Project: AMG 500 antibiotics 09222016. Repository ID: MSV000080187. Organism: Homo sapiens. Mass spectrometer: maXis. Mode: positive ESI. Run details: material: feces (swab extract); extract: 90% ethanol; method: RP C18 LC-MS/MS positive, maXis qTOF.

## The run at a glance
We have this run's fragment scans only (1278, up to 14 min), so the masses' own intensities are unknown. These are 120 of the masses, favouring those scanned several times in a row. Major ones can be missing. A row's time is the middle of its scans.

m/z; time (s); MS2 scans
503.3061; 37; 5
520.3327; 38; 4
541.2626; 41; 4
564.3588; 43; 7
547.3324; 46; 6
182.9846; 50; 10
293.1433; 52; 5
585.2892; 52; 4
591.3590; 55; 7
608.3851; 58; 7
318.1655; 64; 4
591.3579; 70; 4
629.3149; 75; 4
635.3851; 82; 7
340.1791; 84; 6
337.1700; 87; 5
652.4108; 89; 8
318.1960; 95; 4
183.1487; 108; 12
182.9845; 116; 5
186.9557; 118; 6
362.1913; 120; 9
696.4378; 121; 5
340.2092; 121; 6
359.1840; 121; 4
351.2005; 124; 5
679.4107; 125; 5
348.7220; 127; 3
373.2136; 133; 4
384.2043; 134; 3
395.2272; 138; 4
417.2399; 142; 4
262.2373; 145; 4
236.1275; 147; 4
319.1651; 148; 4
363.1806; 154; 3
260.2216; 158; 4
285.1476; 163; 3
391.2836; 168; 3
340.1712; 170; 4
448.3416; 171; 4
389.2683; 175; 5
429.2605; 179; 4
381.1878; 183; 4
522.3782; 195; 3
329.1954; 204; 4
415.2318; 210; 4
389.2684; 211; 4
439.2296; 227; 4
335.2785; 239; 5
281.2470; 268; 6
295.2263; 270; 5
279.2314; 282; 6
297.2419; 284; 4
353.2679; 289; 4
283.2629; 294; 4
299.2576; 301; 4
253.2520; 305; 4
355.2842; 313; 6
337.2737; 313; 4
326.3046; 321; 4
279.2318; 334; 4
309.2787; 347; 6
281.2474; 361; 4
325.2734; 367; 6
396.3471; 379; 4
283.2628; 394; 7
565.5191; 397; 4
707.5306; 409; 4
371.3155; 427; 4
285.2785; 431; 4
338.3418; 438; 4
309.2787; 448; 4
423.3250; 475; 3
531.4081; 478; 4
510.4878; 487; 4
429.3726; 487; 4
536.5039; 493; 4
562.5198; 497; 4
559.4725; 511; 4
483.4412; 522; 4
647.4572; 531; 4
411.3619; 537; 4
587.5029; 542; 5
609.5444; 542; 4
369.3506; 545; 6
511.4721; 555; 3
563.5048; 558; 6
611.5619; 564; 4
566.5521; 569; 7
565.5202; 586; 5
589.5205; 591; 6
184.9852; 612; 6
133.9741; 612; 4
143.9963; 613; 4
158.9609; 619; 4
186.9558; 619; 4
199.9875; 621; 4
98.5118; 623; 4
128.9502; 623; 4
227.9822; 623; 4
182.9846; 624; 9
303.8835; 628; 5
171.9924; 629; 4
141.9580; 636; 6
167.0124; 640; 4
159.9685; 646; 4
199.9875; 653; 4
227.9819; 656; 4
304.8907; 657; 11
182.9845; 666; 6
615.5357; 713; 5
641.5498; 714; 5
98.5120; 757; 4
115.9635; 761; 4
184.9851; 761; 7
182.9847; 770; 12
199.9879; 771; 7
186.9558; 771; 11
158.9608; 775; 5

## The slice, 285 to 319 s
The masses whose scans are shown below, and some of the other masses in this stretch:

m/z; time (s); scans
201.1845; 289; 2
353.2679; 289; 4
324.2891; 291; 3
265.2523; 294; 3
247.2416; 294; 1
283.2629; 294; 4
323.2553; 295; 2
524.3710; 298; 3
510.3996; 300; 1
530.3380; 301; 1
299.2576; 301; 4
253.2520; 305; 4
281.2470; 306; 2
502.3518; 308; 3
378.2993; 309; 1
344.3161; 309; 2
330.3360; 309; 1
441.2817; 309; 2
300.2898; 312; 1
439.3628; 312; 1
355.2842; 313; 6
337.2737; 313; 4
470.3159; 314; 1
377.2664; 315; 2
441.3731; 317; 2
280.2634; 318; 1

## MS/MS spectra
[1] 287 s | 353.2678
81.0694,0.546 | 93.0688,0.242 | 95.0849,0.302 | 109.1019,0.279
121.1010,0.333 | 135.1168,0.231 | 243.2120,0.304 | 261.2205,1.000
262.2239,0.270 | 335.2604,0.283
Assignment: A weak lead: MG 18:3, C21H36O4, [M+H]+. Estimated probability 0.54.
Peak formulas, by exact mass: m/z 261.2205 C18H29O+ (loss of C3H8O3); m/z 135.1168 C10H15+; m/z 121.1010 C9H13+; m/z 95.0849 C7H11+; m/z 93.0688 C7H9+; m/z 81.0694 C6H9+

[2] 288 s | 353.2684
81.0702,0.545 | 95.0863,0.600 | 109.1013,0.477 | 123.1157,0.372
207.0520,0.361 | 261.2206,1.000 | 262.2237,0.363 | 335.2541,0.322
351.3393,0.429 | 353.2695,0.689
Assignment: A weak lead: MG 18:3, C21H36O4, [M+H]+.

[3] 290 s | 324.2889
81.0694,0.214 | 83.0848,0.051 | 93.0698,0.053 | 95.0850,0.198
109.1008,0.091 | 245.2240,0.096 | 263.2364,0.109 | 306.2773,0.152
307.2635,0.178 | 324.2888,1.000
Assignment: C20H38NO2+; most likely C20H37NO2 as [M+H]+. No structure assigned. Estimated probability 0.95.
Peak formulas, by exact mass: m/z 324.2888 C20H38NO2+ (precursor); m/z 307.2635 C20H35O2+ (loss of NH3); m/z 306.2773 C20H36NO+ (loss of H2O); m/z 263.2364 C18H31O+ (loss of C2H7NO); m/z 109.1008 C8H13+; m/z 95.0850 C7H11+; m/z 93.0698 C7H9+; m/z 83.0848 C6H11+; m/z 81.0694 C6H9+

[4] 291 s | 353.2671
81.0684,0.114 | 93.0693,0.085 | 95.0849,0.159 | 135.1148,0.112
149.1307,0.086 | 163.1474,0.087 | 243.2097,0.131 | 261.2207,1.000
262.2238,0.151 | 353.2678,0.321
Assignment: A weak lead: MG 18:3, C21H36O4, [M+H]+. Estimated probability 0.52.
Peak formulas, by exact mass: m/z 353.2678 C21H37O4+ (precursor); m/z 261.2207 C18H29O+ (loss of C3H8O3); m/z 243.2097 C18H27+; m/z 163.1474 C12H19+ (loss of C9H18O4); m/z 95.0849 C7H11+; m/z 93.0693 C7H9+

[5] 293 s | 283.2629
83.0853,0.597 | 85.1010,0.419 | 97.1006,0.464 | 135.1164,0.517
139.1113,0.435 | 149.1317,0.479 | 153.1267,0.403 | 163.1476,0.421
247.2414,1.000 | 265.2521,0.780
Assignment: The ion is C18H35O2+. Estimated probability 1.00.
Peak formulas, by exact mass: m/z 265.2521 C18H33O+ (loss of H2O); m/z 247.2414 C18H31+ (loss of 2 H2O); m/z 153.1267 C10H17O+ (loss of C8H18O); m/z 149.1317 C11H17+; m/z 139.1113 C9H15O+ (loss of C9H20O); m/z 135.1164 C10H15+; m/z 97.1006 C7H13+ (loss of C11H22O2); m/z 85.1010 C6H13+ (loss of C12H22O2); m/z 83.0853 C6H11+

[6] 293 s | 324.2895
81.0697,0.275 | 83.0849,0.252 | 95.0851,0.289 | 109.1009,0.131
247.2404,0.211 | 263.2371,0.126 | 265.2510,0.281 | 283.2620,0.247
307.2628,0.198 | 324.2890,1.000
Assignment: The ion is C20H38NO2+. Estimated probability 0.99.
Peak formulas, by exact mass: m/z 324.2890 C20H38NO2+ (precursor); m/z 307.2628 C20H35O2+ (loss of NH3); m/z 283.2620 C18H35O2+ (loss of C2H3N); m/z 265.2510 C18H33O+ (loss of C2H5NO); m/z 263.2371 C18H31O+ (loss of C2H7NO); m/z 247.2404 C18H31+ (loss of C2H7NO2); m/z 109.1009 C8H13+; m/z 95.0851 C7H11+; m/z 83.0849 C6H11+; m/z 81.0697 C6H9+

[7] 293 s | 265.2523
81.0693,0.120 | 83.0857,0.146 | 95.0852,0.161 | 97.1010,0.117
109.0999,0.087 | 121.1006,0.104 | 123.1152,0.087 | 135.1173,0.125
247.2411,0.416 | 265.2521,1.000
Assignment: The ion is C18H33O+. Estimated probability 1.00.
Peak formulas, by exact mass: m/z 265.2521 C18H33O+ (precursor); m/z 247.2411 C18H31+ (loss of H2O); m/z 135.1173 C10H15+ (loss of C8H18O); m/z 121.1006 C9H13+ (loss of C9H20O); m/z 109.0999 C8H13+ (loss of C10H20O); m/z 97.1010 C7H13+ (loss of C11H20O); m/z 95.0852 C7H11+ (loss of C11H22O); m/z 83.0857 C6H11+ (loss of C12H22O); m/z 81.0693 C6H9+ (loss of C12H24O)

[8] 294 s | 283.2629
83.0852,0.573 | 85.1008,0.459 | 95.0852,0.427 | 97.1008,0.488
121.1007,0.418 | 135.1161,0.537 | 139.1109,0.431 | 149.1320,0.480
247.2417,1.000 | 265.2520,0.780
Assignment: The ion is C18H35O2+. Estimated probability 1.00.
Peak formulas, by exact mass: m/z 265.2520 C18H33O+ (loss of H2O); m/z 247.2417 C18H31+ (loss of 2 H2O); m/z 149.1320 C11H17+; m/z 139.1109 C9H15O+ (loss of C9H20O); m/z 135.1161 C10H15+; m/z 121.1007 C9H13+; m/z 97.1008 C7H13+ (loss of C11H22O2); m/z 95.0852 C7H11+ (loss of C11H24O2); m/z 85.1008 C6H13+ (loss of C12H22O2); m/z 83.0852 C6H11+

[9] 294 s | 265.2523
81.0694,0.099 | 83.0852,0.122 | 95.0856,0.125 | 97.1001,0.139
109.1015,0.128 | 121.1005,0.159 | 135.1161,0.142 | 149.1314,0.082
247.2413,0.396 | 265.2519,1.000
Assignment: The ion is C18H33O+. Estimated probability 1.00.
Peak formulas, by exact mass: m/z 265.2519 C18H33O+ (precursor); m/z 247.2413 C18H31+ (loss of H2O); m/z 149.1314 C11H17+ (loss of C7H16O); m/z 135.1161 C10H15+ (loss of C8H18O); m/z 121.1005 C9H13+ (loss of C9H20O); m/z 109.1015 C8H13+ (loss of C10H20O); m/z 97.1001 C7H13+ (loss of C11H20O); m/z 95.0856 C7H11+ (loss of C11H22O); m/z 83.0852 C6H11+ (loss of C12H22O); m/z 81.0694 C6H9+ (loss of C12H24O)

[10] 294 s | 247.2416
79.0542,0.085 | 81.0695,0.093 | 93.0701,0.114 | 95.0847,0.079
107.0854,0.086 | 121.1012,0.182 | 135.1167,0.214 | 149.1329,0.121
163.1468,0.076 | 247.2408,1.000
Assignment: The ion is C18H31+. Estimated probability 1.00.
Peak formulas, by exact mass: m/z 247.2408 C18H31+ (precursor); m/z 163.1468 C12H19+ (loss of C6H12); m/z 149.1329 C11H17+ (loss of C7H14); m/z 135.1167 C10H15+ (loss of C8H16); m/z 121.1012 C9H13+ (loss of C9H18); m/z 107.0854 C8H11+ (loss of C10H20); m/z 95.0847 C7H11+ (loss of C11H20); m/z 93.0701 C7H9+ (loss of C11H22); m/z 81.0695 C6H9+ (loss of C12H22); m/z 79.0542 C6H7+ (loss of C12H24)

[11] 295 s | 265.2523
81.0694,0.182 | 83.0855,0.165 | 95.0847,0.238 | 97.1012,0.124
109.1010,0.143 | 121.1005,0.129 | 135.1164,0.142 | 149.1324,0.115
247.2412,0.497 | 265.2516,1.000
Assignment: The ion is C18H33O+. Estimated probability 1.00. Class: Fatty Acyls.
Peak formulas, by exact mass: m/z 265.2516 C18H33O+ (precursor); m/z 247.2412 C18H31+ (loss of H2O); m/z 149.1324 C11H17+ (loss of C7H16O); m/z 135.1164 C10H15+ (loss of C8H18O); m/z 121.1005 C9H13+ (loss of C9H20O); m/z 109.1010 C8H13+ (loss of C10H20O); m/z 97.1012 C7H13+ (loss of C11H20O); m/z 95.0847 C7H11+ (loss of C11H22O); m/z 83.0855 C6H11+ (loss of C12H22O); m/z 81.0694 C6H9+ (loss of C12H24O)

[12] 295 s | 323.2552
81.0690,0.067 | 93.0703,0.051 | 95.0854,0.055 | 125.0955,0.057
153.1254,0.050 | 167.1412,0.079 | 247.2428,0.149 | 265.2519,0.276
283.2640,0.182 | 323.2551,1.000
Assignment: Ion formula probably C18H36NaO3+. Estimated probability 0.85.
Peak formulas, by exact mass: m/z 323.2551 C18H36NaO3+ (precursor); m/z 265.2519 C18H33O+; m/z 153.1254 C8H18NaO+ (loss of C10H18O2); m/z 125.0955 C8H13O+; m/z 95.0854 C7H11+; m/z 93.0703 C7H9+; m/z 81.0690 C6H9+

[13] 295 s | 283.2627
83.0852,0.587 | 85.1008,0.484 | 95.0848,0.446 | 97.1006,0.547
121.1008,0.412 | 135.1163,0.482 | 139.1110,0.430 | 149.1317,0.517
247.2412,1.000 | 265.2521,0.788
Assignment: The ion is C18H35O2+. Estimated probability 1.00.
Peak formulas, by exact mass: m/z 265.2521 C18H33O+ (loss of H2O); m/z 247.2412 C18H31+ (loss of 2 H2O); m/z 149.1317 C11H17+; m/z 139.1110 C9H15O+ (loss of C9H20O); m/z 135.1163 C10H15+; m/z 121.1008 C9H13+; m/z 97.1006 C7H13+ (loss of C11H22O2); m/z 95.0848 C7H11+ (loss of C11H24O2); m/z 85.1008 C6H13+ (loss of C12H22O2); m/z 83.0852 C6H11+

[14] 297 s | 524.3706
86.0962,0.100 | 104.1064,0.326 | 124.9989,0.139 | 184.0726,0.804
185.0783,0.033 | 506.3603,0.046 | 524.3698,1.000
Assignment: LPC 18:0, C26H54NO7P, [M+H]+; lysophosphatidylcholine by its class-specific fragments.
Peak formulas, by exact mass: m/z 524.3698 C26H55NO7P+ (precursor); m/z 506.3603 C26H53NO6P+ (loss of H2O); m/z 184.0726 C5H15NO4P+; m/z 124.9989 C2H6O4P+; m/z 104.1064 C5H14NO+; m/z 86.0962 C5H12N+

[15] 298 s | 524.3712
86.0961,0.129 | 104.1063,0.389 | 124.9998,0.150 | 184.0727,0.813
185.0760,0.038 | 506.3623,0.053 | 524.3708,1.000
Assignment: Fragments are those of a lysophosphatidylcholine. Mass fits LPC 18:0, C26H54NO7P, as [M+H]+. The spectrum gives chain length, not branching or attachment site.
Peak formulas, by exact mass: m/z 524.3708 C26H55NO7P+ (precursor); m/z 184.0727 C5H15NO4P+; m/z 124.9998 C2H6O4P+; m/z 104.1063 C5H14NO+; m/z 86.0961 C5H12N+

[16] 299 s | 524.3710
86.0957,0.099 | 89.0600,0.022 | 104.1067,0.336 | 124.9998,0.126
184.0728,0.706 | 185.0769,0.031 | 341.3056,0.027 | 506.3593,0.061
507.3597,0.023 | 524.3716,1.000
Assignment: Level 3: LPC 18:0 | C26H54NO7P | [M+H]+.
Peak formulas, by exact mass: m/z 524.3716 C26H55NO7P+ (precursor); m/z 506.3593 C26H53NO6P+ (loss of H2O); m/z 184.0728 C5H15NO4P+; m/z 124.9998 C2H6O4P+; m/z 104.1067 C5H14NO+; m/z 86.0957 C5H12N+

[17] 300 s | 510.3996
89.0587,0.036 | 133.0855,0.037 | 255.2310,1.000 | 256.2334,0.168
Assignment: Tentatively CCCCCCCCCCCCCC(=O)OCCOCCOCCOCCOCCOCCO or a related isomer (C26H52O8, [M+NH4]+). Estimated probability 0.60.
Peak formulas, by exact mass: m/z 255.2310 C16H31O2+

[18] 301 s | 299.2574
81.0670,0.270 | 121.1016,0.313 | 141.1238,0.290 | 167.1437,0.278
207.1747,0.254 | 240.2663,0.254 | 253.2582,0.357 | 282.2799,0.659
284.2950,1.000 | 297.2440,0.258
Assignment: Ion formula probably C18H35O3+. Much of the strong signal is not assigned to this ion.

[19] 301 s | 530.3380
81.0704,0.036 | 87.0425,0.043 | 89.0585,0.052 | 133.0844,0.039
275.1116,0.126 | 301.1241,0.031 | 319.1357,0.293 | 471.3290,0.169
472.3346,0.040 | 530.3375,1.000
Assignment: Unknown.

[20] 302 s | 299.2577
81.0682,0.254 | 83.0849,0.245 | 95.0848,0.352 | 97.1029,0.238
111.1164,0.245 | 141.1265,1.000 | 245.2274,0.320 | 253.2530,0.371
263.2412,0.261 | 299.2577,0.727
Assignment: The ion is C18H35O3+. Estimated probability 1.00.
Peak formulas, by exact mass: m/z 299.2577 C18H35O3+ (precursor); m/z 141.1265 C9H17O+ (loss of C9H18O2); m/z 111.1164 C8H15+ (loss of C10H20O3); m/z 95.0848 C7H11+; m/z 83.0849 C6H11+
Candidates for C18H34O3 [M+H]+, with the chance of each: FA 18:1+1O, CCCCCCCCC1OC1CCCCCCCC(=O)O 0.07; 10-Oxooctadecanoic acid, CCCCCCCCC(=O)CCCCCCCCC(=O)O 0.05; something else 0.88

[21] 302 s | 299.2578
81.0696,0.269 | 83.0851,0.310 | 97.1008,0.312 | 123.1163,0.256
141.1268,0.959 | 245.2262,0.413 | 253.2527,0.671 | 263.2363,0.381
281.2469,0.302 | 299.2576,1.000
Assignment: The ion is C18H35O3+. Estimated probability 1.00.
Peak formulas, by exact mass: m/z 299.2576 C18H35O3+ (precursor); m/z 281.2469 C18H33O2+ (loss of H2O); m/z 263.2363 C18H31O+ (loss of 2 H2O); m/z 253.2527 C17H33O+ (loss of CH2O2); m/z 245.2262 C18H29+ (loss of 3 H2O); m/z 141.1268 C9H17O+ (loss of C9H18O2); m/z 123.1163 C9H15+ (loss of C9H20O3); m/z 97.1008 C7H13+; m/z 83.0851 C6H11+; m/z 81.0696 C6H9+

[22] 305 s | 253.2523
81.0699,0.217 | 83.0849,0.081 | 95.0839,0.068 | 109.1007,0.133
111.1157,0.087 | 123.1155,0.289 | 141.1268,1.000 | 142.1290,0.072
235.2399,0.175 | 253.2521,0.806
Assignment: C17H33O+; most likely C17H32O as [M+H]+. No structure assigned. Estimated probability 0.89.
Peak formulas, by exact mass: m/z 253.2521 C17H33O+ (precursor); m/z 141.1268 C9H17O+ (loss of C8H16); m/z 123.1155 C9H15+ (loss of C8H18O); m/z 111.1157 C8H15+ (loss of C9H18O); m/z 109.1007 C8H13+ (loss of C9H20O); m/z 83.0849 C6H11+ (loss of C11H22O); m/z 81.0699 C6H9+ (loss of C11H24O)

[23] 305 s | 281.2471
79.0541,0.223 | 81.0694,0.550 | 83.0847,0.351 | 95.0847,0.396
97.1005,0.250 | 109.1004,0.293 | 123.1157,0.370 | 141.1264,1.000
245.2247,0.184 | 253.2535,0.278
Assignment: The ion is C18H33O2+. Estimated probability 1.00. Class: Fatty Acyls.
Peak formulas, by exact mass: m/z 245.2247 C18H29+ (loss of 2 H2O); m/z 141.1264 C9H17O+ (loss of C9H16O); m/z 123.1157 C9H15+ (loss of C9H18O2); m/z 109.1004 C8H13+ (loss of C10H20O2); m/z 97.1005 C7H13+ (loss of C11H20O2); m/z 95.0847 C7H11+ (loss of C11H22O2); m/z 83.0847 C6H11+ (loss of C12H22O2); m/z 81.0694 C6H9+; m/z 79.0541 C6H7+

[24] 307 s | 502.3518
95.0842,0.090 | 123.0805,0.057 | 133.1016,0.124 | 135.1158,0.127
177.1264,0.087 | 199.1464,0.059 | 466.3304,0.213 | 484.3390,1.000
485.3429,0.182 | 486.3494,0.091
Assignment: The ion is C30H48NO5+. Estimated probability 0.98.
Peak formulas, by exact mass: m/z 484.3390 C30H46NO4+ (loss of H2O); m/z 466.3304 C30H44NO3+ (loss of 2 H2O); m/z 199.1464 C15H19+; m/z 177.1264 C12H17O+; m/z 135.1158 C10H15+; m/z 133.1016 C10H13+; m/z 123.0805 C8H11O+; m/z 95.0842 C7H11+

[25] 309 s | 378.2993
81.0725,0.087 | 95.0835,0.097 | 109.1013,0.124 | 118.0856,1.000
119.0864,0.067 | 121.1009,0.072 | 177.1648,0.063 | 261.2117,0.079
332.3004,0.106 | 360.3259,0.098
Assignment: The ion is C23H40NO3+. Estimated probability 1.00.
Peak formulas, by exact mass: m/z 121.1009 C9H13+; m/z 118.0856 C5H12NO2+; m/z 109.1013 C8H13+

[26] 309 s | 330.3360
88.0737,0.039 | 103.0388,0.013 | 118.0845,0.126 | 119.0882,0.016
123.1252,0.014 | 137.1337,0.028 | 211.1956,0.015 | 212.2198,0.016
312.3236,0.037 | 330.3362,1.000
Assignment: Ion formula probably C20H44NO2+.

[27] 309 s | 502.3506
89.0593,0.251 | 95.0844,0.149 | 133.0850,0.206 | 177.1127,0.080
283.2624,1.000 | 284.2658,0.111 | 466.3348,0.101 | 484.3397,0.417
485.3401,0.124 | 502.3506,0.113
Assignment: The ion is C30H48NO5+. This scan alone may not settle the call. Estimated probability 0.94.
Peak formulas, by exact mass: m/z 502.3506 C30H48NO5+ (precursor); m/z 484.3397 C30H46NO4+ (loss of H2O); m/z 283.2624 C18H35O2+; m/z 95.0844 C7H11+

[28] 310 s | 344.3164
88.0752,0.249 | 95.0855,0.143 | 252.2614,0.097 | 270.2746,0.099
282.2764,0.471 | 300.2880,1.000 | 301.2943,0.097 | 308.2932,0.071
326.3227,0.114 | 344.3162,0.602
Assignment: Ion formula probably C20H42NO3+. Estimated probability 0.80.
Peak formulas, by exact mass: m/z 344.3162 C20H42NO3+ (precursor); m/z 308.2932 C20H38NO+ (loss of 2 H2O); m/z 300.2880 C18H38NO2+ (loss of C2H4O); m/z 95.0855 C7H11+; m/z 88.0752 C4H10NO+

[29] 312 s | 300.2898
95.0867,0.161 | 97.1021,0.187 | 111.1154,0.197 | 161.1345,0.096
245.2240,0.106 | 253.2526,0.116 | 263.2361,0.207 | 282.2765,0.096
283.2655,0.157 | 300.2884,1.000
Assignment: Ion formula probably C18H38NO2+.

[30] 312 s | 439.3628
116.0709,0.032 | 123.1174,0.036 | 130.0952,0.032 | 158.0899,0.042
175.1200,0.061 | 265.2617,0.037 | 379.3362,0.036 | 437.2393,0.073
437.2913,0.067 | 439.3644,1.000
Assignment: By mass alone: 116.0709 C5H10NO2+.

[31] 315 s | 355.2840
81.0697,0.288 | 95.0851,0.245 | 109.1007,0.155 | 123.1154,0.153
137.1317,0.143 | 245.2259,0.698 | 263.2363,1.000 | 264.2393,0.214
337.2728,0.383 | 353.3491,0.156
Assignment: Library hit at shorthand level: MG 18:2 | C21H38O4 | [M+H]+. The chain is known only by its carbons and double bonds.
Peak formulas, by exact mass: m/z 337.2728 C21H37O3+ (loss of H2O); m/z 263.2363 C18H31O+ (loss of C3H8O3); m/z 245.2259 C18H29+; m/z 137.1317 C10H17+; m/z 109.1007 C8H13+; m/z 95.0851 C7H11+; m/z 81.0697 C6H9+

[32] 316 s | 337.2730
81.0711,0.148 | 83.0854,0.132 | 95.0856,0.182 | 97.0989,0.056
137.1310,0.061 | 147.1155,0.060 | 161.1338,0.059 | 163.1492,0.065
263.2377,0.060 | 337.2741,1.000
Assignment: Appears at about the same time as scan 31, and together they fit one molecule, C21H38O4, as [M+H]+ there and [M+H-H2O]+ here. That would make the ion C21H37O3+.

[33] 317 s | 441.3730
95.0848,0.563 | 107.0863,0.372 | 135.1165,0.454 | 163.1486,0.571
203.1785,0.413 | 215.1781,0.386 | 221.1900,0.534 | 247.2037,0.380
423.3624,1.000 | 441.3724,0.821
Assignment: The ion is C30H49O2+. Estimated probability 1.00. Class: Prenol lipids.
Peak formulas, by exact mass: m/z 441.3724 C30H49O2+ (precursor); m/z 423.3624 C30H47O+ (loss of H2O); m/z 247.2037 C17H27O+ (loss of C13H22O); m/z 221.1900 C15H25O+; m/z 215.1781 C16H23+; m/z 203.1785 C15H23+; m/z 135.1165 C10H15+; m/z 95.0848 C7H11+

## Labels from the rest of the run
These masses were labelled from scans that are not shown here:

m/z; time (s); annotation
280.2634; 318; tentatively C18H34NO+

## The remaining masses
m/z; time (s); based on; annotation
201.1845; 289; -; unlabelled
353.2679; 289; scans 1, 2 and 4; tentatively MG 18:3, C21H36O4 [M+H]+
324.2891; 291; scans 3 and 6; probably C20H37NO2 [M+H]+
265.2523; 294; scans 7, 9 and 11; C18H33O+
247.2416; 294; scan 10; C18H31+
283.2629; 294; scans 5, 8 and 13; C18H35O2+
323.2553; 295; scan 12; tentatively C18H36NaO3+
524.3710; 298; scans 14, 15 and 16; LPC 18:0, C26H54NO7P [M+H]+
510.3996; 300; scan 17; tentatively CCCCCCCCCCCCCC(=O)OCCOCCOCCOCCOCCOCCO or an isomer, C26H52O8 [M+NH4]+, usually a lab contaminant
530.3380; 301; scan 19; unlabelled
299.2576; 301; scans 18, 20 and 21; tentatively C18H35O3+ (the spectrum may be mixed)
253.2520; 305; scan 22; probably C17H32O [M+H]+
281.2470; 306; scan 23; C18H33O2+
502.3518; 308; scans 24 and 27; C30H48NO5+
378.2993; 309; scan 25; C23H40NO3+
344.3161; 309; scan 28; tentatively C20H42NO3+
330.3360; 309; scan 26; tentatively C20H44NO2+
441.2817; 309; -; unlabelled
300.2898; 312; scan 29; tentatively C18H38NO2+
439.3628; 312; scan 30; unlabelled
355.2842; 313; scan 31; putatively MG 18:2, C21H38O4 [M+H]+
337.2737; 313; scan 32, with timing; probably [M+H-H2O]+ of the molecule that gives 355.2842 (putatively MG 18:2)
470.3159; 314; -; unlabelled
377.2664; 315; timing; probably [M+Na]+ of the molecule that gives 355.2842 (putatively MG 18:2)
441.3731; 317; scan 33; C30H49O2+

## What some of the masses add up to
- At 313 s, 3 masses probably come from one molecule, putatively MG 18:2 (C21H38O4): 355.2842 [M+H]+, 377.2664 [M+Na]+ and 337.2737 [M+H-H2O]+.